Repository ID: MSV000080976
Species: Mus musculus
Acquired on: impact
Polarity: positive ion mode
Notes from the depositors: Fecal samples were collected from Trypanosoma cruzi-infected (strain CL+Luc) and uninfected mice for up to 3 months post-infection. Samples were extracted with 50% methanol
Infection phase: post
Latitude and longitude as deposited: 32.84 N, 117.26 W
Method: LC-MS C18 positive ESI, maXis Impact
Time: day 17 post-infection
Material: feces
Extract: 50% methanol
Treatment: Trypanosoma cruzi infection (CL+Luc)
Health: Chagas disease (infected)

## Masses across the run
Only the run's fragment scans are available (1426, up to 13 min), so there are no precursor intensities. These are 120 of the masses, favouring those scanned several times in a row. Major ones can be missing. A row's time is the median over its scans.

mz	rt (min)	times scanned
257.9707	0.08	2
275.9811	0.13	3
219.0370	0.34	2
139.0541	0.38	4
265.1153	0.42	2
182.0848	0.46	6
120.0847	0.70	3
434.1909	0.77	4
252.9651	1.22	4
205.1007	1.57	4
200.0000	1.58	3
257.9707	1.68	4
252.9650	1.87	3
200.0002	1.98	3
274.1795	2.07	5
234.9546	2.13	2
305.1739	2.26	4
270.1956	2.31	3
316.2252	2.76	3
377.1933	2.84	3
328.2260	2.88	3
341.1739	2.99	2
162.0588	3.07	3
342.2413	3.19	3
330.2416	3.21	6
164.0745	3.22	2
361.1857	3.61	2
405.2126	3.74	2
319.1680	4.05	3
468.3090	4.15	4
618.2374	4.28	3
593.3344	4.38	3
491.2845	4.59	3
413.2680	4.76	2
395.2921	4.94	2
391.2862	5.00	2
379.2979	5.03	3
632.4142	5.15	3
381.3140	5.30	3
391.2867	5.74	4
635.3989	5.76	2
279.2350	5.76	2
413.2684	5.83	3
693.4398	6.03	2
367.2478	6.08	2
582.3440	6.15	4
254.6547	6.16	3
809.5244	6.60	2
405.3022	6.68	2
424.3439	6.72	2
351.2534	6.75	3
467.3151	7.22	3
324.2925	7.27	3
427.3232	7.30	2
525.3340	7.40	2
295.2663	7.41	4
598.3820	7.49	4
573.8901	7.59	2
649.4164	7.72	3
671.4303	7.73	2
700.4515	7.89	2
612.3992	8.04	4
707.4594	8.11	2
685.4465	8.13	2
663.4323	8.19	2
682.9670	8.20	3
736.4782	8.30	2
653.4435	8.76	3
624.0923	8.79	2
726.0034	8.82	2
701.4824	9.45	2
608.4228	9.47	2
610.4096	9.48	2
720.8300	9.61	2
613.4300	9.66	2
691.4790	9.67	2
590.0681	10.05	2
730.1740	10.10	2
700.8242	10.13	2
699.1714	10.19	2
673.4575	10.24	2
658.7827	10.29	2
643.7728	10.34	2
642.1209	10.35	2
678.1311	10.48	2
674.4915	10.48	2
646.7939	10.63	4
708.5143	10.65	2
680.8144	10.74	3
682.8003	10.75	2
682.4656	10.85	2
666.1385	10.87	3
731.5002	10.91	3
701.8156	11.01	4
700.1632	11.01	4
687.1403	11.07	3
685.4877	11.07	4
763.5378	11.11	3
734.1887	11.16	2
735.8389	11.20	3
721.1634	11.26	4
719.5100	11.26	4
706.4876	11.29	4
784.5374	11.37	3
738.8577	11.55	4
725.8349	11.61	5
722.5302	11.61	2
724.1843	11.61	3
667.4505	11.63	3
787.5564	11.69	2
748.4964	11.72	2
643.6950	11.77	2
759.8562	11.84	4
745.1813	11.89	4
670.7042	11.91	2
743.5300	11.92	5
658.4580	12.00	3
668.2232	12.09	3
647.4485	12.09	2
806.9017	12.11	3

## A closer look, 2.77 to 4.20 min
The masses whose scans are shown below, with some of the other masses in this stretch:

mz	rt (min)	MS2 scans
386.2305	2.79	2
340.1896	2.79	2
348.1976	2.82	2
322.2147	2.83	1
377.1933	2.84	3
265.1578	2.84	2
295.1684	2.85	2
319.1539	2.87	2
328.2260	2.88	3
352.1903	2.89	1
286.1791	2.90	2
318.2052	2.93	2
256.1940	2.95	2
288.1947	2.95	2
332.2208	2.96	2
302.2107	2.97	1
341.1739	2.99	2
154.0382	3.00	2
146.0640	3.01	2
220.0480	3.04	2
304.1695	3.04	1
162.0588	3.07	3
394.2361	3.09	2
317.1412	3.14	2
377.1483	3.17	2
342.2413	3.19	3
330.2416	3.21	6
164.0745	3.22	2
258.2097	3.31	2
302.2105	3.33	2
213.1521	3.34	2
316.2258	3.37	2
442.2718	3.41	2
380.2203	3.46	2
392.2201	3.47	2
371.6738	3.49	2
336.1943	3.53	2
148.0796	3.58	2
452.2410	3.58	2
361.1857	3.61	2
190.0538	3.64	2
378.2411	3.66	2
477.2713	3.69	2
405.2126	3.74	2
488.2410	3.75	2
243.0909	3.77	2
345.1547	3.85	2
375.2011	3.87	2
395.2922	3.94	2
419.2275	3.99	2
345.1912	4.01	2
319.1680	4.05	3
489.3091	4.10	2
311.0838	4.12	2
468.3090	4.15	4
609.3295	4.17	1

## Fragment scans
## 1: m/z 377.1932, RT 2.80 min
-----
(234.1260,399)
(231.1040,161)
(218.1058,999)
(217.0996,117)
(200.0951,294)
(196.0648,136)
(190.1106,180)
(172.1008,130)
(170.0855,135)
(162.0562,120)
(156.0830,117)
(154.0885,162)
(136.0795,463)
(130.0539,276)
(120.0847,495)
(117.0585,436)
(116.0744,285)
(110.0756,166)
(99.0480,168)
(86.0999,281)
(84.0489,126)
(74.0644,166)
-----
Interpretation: Composition C16H29N2O8+; not identified further. This scan alone may not settle the call. Much of the strong signal is not assigned to this ion.

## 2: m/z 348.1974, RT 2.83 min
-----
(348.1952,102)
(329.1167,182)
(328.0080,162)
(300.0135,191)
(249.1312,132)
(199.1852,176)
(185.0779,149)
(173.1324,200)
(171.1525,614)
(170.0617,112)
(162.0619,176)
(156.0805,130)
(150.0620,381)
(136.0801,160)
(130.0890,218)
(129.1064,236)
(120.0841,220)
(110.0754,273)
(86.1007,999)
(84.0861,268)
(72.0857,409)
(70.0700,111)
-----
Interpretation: Unassigned.

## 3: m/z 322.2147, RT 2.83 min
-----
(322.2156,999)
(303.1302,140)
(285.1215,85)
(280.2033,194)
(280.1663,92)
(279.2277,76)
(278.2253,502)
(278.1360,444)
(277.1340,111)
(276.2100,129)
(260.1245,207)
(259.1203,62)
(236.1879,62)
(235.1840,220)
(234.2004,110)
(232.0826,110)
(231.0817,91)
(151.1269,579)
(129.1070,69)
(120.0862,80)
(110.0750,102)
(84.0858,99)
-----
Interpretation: Mass differences fit C2H2O to 280.2033, C3H6 to 280.1663, CO2 to 278.2253, CH2O2 to 276.2100.

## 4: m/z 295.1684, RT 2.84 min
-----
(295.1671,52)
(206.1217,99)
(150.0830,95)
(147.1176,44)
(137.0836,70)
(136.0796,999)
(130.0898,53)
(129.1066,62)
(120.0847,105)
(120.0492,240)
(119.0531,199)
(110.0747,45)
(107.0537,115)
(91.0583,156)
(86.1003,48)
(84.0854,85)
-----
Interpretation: Tentative composition C15H23N2O4+. This scan alone may not settle the call. Much of the strong signal is not assigned to this ion.

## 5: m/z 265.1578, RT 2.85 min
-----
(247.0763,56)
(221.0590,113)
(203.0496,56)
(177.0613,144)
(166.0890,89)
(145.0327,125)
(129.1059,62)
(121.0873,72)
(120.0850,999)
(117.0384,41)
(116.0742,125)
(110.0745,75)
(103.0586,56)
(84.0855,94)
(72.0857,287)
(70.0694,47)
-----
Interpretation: C14H21N2O3+; most likely C14H20N2O3 as [M+H]+. No structure assigned. Much of the strong signal is not assigned to this ion.

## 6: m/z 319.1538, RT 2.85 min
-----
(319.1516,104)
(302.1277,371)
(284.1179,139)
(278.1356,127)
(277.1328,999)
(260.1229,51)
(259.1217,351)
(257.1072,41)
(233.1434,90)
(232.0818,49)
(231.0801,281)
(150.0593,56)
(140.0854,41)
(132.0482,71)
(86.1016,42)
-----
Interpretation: Tentative composition C14H19N6O3+. This scan alone may not settle the call.
Fragment ions: m/z 259.1217 C13H15N4O2+ loss of CH4N2O; m/z 277.1328 C13H17N4O3+ loss of CH2N2; m/z 284.1179 C14H14N5O2+ loss of H2O + NH3; m/z 302.1277 C14H16N5O3+ loss of NH3; m/z 319.1516 C14H19N6O3+ precursor

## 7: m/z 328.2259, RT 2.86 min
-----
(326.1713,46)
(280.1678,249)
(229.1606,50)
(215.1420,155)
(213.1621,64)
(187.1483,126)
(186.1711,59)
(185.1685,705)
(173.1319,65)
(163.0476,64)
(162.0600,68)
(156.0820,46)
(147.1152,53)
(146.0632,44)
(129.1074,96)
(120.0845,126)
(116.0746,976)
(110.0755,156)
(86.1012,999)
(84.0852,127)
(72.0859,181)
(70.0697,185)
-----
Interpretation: Tentative composition C16H30N3O4+. This scan alone may not settle the call. Much of the strong signal is not assigned to this ion.

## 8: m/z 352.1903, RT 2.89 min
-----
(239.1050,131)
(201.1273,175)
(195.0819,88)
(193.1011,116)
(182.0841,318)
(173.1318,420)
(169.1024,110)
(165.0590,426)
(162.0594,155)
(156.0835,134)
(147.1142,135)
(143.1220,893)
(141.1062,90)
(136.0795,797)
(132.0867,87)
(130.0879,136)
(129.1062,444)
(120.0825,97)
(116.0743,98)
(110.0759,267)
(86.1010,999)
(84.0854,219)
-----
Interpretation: Tentative composition C17H26N3O5+. This scan alone may not settle the call. Much of the strong signal is not assigned to this ion.

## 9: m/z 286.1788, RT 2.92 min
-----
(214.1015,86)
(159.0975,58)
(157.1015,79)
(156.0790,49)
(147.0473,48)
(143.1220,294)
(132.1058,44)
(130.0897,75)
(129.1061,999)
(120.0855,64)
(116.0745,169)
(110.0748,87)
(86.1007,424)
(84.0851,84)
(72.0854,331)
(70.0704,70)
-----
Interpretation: C13H24N3O4+; most likely C13H23N3O4 as [M+H]+. No structure assigned. Much of the strong signal is not assigned to this ion.

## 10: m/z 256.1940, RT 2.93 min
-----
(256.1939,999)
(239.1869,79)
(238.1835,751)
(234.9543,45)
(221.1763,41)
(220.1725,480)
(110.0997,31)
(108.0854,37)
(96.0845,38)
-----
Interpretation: C14H26NO3+; most likely C14H25NO3 as [M+H]+. No structure assigned. This scan alone may not settle the call.
Fragment ions: m/z 220.1725 C14H22NO+ loss of 2 H2O; m/z 238.1835 C14H24NO2+ loss of H2O; m/z 256.1939 C14H26NO3+ precursor

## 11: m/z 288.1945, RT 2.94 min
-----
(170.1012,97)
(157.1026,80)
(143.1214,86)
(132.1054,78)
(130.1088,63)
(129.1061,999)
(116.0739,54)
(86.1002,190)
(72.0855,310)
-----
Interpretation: C13H26N3O4+; most likely C13H25N3O4 as [M+H]+. No structure assigned. Much of the strong signal is not assigned to this ion.

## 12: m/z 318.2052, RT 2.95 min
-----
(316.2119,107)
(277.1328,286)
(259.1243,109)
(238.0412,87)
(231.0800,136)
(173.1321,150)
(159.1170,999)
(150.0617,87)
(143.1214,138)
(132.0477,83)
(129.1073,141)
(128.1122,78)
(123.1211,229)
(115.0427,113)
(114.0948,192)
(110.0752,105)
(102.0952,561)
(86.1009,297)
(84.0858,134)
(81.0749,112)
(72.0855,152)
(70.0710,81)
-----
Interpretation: Tentative composition C14H28N3O5+. This scan alone may not settle the call. Much of the strong signal is not assigned to this ion.

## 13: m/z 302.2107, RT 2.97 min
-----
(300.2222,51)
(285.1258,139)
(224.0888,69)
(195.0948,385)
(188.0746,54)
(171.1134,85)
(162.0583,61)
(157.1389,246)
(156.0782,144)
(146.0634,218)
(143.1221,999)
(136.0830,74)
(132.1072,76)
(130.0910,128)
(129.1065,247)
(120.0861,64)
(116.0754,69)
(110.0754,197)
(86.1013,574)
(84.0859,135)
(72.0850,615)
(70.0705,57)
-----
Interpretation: Tentative composition C14H28N3O4+. This scan alone may not settle the call. Much of the strong signal is not assigned to this ion.

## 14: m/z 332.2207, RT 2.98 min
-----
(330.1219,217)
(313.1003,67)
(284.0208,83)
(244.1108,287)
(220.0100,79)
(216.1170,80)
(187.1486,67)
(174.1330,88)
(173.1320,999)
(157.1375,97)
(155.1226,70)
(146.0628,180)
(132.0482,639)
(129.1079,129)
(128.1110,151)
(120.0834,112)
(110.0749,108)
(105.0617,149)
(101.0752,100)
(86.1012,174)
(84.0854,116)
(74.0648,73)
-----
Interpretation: C15H30N3O5+; most likely C15H29N3O5 as [M+H]+. No structure assigned. Much of the strong signal is not assigned to this ion.

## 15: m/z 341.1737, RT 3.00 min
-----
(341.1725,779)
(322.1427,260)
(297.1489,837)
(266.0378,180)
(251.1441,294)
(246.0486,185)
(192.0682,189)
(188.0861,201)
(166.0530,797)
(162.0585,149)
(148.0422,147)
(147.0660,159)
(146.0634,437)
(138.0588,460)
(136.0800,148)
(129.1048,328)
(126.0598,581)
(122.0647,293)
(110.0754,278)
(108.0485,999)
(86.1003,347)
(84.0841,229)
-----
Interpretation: Tentative composition C16H25N2O6+. May be an in-source fragment. Much of the strong signal is not assigned to this ion.

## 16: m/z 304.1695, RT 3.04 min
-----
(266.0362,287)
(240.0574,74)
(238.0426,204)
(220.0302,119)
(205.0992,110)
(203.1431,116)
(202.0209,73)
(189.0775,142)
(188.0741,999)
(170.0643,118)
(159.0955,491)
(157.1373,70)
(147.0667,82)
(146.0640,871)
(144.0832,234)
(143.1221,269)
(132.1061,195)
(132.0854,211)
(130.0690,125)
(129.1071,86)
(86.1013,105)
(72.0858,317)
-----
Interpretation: Composition C16H22N3O3+; not identified further. This scan alone may not settle the call. Much of the strong signal is not assigned to this ion.

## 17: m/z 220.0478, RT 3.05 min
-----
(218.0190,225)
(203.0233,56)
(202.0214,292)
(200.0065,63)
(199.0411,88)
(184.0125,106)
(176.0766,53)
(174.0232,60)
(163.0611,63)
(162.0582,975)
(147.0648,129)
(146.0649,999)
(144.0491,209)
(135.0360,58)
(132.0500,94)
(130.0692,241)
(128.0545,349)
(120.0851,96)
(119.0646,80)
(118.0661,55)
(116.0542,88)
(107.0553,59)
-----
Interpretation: Ranked ion formulas (unconfirmed): C8H14NO2S2+, score 0.69. The first would be C8H13NO2S2 as [M+H]+. If C8H14NO2S2+: assigned ions: 162.0582 C6H12NO2S+, 146.0649 C6H12NOS+, 144.0491 C6H10NOS+, 130.0692 C6H12NS+, 128.0545 C6H10NS+, 120.0851 C5H14NS+, 118.0661 C8H8N+, 116.0542 C5H10NS+.

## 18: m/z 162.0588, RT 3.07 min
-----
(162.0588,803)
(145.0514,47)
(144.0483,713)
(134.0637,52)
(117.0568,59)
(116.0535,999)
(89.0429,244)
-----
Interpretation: Tentative composition C6H12NO2S+. This scan alone may not settle the call.
Fragment ions: m/z 89.0429 C4H9S+ loss of C2H3NO2; m/z 116.0535 C5H10NS+ loss of CH2O2; m/z 134.0637 C5H12NOS+ loss of CO; m/z 144.0483 C6H10NOS+ loss of H2O; m/z 162.0588 C6H12NO2S+ precursor

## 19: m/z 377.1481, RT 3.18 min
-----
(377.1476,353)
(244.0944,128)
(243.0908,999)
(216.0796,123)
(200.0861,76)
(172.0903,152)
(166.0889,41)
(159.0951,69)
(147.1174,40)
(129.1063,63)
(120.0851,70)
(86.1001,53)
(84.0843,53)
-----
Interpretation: [M+H]+ of C17H20N4O6: Riboflavin, Cc1cc2nc3c(=O)[nH]c(=O)nc-3n(CC(O)C(O)C(O)CO)c2cc1C.
Possible structures for C17H20N4O6 [M+H]+ (probability): Riboflavin, Cc1cc2nc3c(=O)[nH]c(=O)nc-3n(CC(O)C(O)C(O)CO)c2cc1C (90%); not listed (10%)
Fragment ions: m/z 147.1174 C11H15+; m/z 172.0903 C12H12O+•; m/z 377.1476 C17H21N4O6+ precursor

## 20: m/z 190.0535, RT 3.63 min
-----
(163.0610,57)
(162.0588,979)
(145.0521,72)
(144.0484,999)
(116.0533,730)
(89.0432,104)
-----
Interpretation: C7H12NO3S+; most likely C7H11NO3S as [M+H]+. No structure assigned.
Possible structures for C7H11NO3S [M+H]+ (probability): CC(NC1CCSC1=O)C(=O)O (10%); CC1(C)SCC(C(=O)O)N1C=O (10%); 3-[formyl(methyl)amino]thiolane-3-carboxylic acid, CN(C=O)C1(C(=O)O)CCSC1 (5%); 3-formyl-5,5-dimethyl-1,3-thiazolidine-4-carboxylic acid, CC1(C)SCN(C=O)C1C(=O)O (4%); 6,6-dimethyl-5-oxothiomorpholine-3-carboxylic acid, CC1(C)SCC(C(=O)O)NC1=O (4%); not listed (67%)
Fragment ions: m/z 89.0432 C4H9S+; m/z 116.0533 C5H10NS+ loss of C2H2O3; m/z 144.0484 C6H10NOS+ loss of CH2O2; m/z 162.0588 C6H12NO2S+ loss of CO

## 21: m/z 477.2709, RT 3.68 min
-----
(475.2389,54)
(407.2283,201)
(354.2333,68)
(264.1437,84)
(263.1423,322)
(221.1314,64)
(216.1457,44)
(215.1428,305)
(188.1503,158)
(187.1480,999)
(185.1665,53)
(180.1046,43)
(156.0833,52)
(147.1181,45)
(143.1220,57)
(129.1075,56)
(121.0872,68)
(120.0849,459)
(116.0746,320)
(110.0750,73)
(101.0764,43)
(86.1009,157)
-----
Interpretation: C24H37N4O6+; most likely C24H36N4O6 as [M+H]+. No structure assigned.
Possible structures for C24H36N4O6 [M+H]+ (probability): CCC(C)C(NC(=O)C(N)C(C)O)C(=O)NC(Cc1ccccc1)C(=O)N1CCCC1C(=O)O (in silico) (13%); CC(C)CC(NC(=O)C(N)C(C)O)C(=O)NC(Cc1ccccc1)C(=O)N1CCCC1C(=O)O (in silico) (8%); not listed (79%)
Fragment ions: m/z 147.1181 C11H15+; m/z 185.1665 C10H21N2O+; m/z 187.1480 C14H19+; m/z 221.1314 C12H17N2O2+; m/z 263.1423 C14H19N2O3+; m/z 407.2283 C20H31N4O5+ loss of C4H6O

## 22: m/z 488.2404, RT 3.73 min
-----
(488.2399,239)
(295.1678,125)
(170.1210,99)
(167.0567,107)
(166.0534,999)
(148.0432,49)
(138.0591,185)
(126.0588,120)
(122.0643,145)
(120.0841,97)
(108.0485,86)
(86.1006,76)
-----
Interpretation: Precursor ion composition C21H33F3N7OS+; no structure assigned.
Fragment ions: m/z 108.0485 C3H10NOS+; m/z 120.0841 C5H14NS+; m/z 122.0643 C4H12NOS+; m/z 488.2399 C21H33F3N7OS+ precursor

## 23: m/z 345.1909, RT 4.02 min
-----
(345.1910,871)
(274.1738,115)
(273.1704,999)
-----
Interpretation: C15H30NaO7+; most likely C15H30O7 as [M+Na]+. No structure assigned.
Possible structures for C15H30O7 [M+Na]+ (probability): CC(O)COC(C)COC(C)COC(C)COCCC(=O)O (22%); CC(O)COC(C)COC(C)COC(C)COC(C)C(=O)O (in silico) (12%); CCCCOCCOCCOCCOCCOCCC(=O)O (7%); not listed (59%)

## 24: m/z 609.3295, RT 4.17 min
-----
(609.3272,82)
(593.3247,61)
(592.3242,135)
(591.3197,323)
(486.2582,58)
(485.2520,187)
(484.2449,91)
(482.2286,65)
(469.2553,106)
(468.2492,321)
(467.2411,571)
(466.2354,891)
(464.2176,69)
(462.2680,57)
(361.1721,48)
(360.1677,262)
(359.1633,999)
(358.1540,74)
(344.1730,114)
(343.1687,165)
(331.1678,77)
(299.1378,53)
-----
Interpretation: C33H45N4O7+; most likely C33H44N4O7 as [M+H]+. No structure assigned.
Fragment ions: m/z 299.1378 C12H19N4O5+; m/z 331.1678 C18H23N2O4+; m/z 343.1687 C19H23N2O4+; m/z 344.1730 C16H26NO7+; m/z 359.1633 C19H23N2O5+; m/z 462.2680 C29H36NO4+; m/z 464.2176 C26H30N3O5+; m/z 466.2354 C26H32N3O5+; m/z 467.2411 C26H33N3O5+•; m/z 468.2492 C26H34N3O5+; m/z 482.2286 C26H32N3O6+; m/z 484.2449 C26H34N3O6+; m/z 485.2520 C26H35N3O6+•; m/z 591.3197 C33H43N4O6+ loss of H2O; m/z 609.3272 C33H45N4O7+ precursor

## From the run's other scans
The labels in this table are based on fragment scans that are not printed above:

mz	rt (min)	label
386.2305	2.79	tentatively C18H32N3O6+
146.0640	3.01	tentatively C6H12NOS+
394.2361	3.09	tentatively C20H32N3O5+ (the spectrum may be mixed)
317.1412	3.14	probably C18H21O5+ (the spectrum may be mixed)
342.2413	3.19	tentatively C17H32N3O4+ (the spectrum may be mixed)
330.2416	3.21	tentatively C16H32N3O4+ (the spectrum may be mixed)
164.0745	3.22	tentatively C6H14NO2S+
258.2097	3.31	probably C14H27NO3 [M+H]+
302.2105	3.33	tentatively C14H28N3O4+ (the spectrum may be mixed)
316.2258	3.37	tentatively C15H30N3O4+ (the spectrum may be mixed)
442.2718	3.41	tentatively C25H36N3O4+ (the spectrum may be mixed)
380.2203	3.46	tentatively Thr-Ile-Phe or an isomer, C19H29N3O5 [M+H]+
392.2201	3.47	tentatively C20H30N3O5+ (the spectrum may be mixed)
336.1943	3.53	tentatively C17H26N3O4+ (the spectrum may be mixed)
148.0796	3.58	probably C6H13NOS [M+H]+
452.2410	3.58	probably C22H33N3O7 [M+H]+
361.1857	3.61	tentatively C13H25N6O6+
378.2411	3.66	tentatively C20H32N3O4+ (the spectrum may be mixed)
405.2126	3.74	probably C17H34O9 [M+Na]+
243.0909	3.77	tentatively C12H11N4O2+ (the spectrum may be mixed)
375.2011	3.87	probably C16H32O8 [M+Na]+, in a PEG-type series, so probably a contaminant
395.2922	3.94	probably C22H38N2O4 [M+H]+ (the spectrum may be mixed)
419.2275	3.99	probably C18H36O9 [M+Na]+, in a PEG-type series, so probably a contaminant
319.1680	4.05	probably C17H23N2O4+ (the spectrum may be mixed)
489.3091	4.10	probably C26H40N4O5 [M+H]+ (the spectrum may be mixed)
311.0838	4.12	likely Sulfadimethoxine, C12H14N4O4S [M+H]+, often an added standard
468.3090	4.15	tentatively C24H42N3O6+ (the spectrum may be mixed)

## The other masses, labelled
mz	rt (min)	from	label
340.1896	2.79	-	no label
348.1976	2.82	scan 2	no label
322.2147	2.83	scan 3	no label
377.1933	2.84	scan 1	probably C16H29N2O8+ (the spectrum may be mixed)
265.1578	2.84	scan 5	probably C14H20N2O3 [M+H]+ (the spectrum may be mixed)
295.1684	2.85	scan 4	tentatively C15H23N2O4+ (the spectrum may be mixed)
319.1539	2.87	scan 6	tentatively C14H19N6O3+
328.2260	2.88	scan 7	tentatively C16H30N3O4+ (the spectrum may be mixed)
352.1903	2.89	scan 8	tentatively C17H26N3O5+ (the spectrum may be mixed)
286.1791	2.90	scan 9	probably C13H23N3O4 [M+H]+ (the spectrum may be mixed)
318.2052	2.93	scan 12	tentatively C14H28N3O5+ (the spectrum may be mixed)
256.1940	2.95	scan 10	probably C14H25NO3 [M+H]+
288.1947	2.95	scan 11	probably C13H25N3O4 [M+H]+ (the spectrum may be mixed)
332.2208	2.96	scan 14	probably C15H29N3O5 [M+H]+ (the spectrum may be mixed)
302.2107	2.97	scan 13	tentatively C14H28N3O4+ (the spectrum may be mixed)
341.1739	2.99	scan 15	tentatively C16H25N2O6+ (the spectrum may be mixed)
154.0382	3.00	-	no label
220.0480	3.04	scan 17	no label
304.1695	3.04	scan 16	probably C16H22N3O3+ (the spectrum may be mixed)
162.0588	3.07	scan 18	tentatively C6H12NO2S+
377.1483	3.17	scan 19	Riboflavin, C17H20N4O6 [M+H]+
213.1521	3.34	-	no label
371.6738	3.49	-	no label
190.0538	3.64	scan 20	probably C7H11NO3S [M+H]+
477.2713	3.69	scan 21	probably C24H36N4O6 [M+H]+
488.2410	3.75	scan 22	C21H33F3N7OS+
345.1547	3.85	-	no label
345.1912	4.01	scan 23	probably C15H30O7 [M+Na]+, in a PEG-type series, so probably a contaminant
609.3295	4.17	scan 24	probably C33H44N4O7 [M+H]+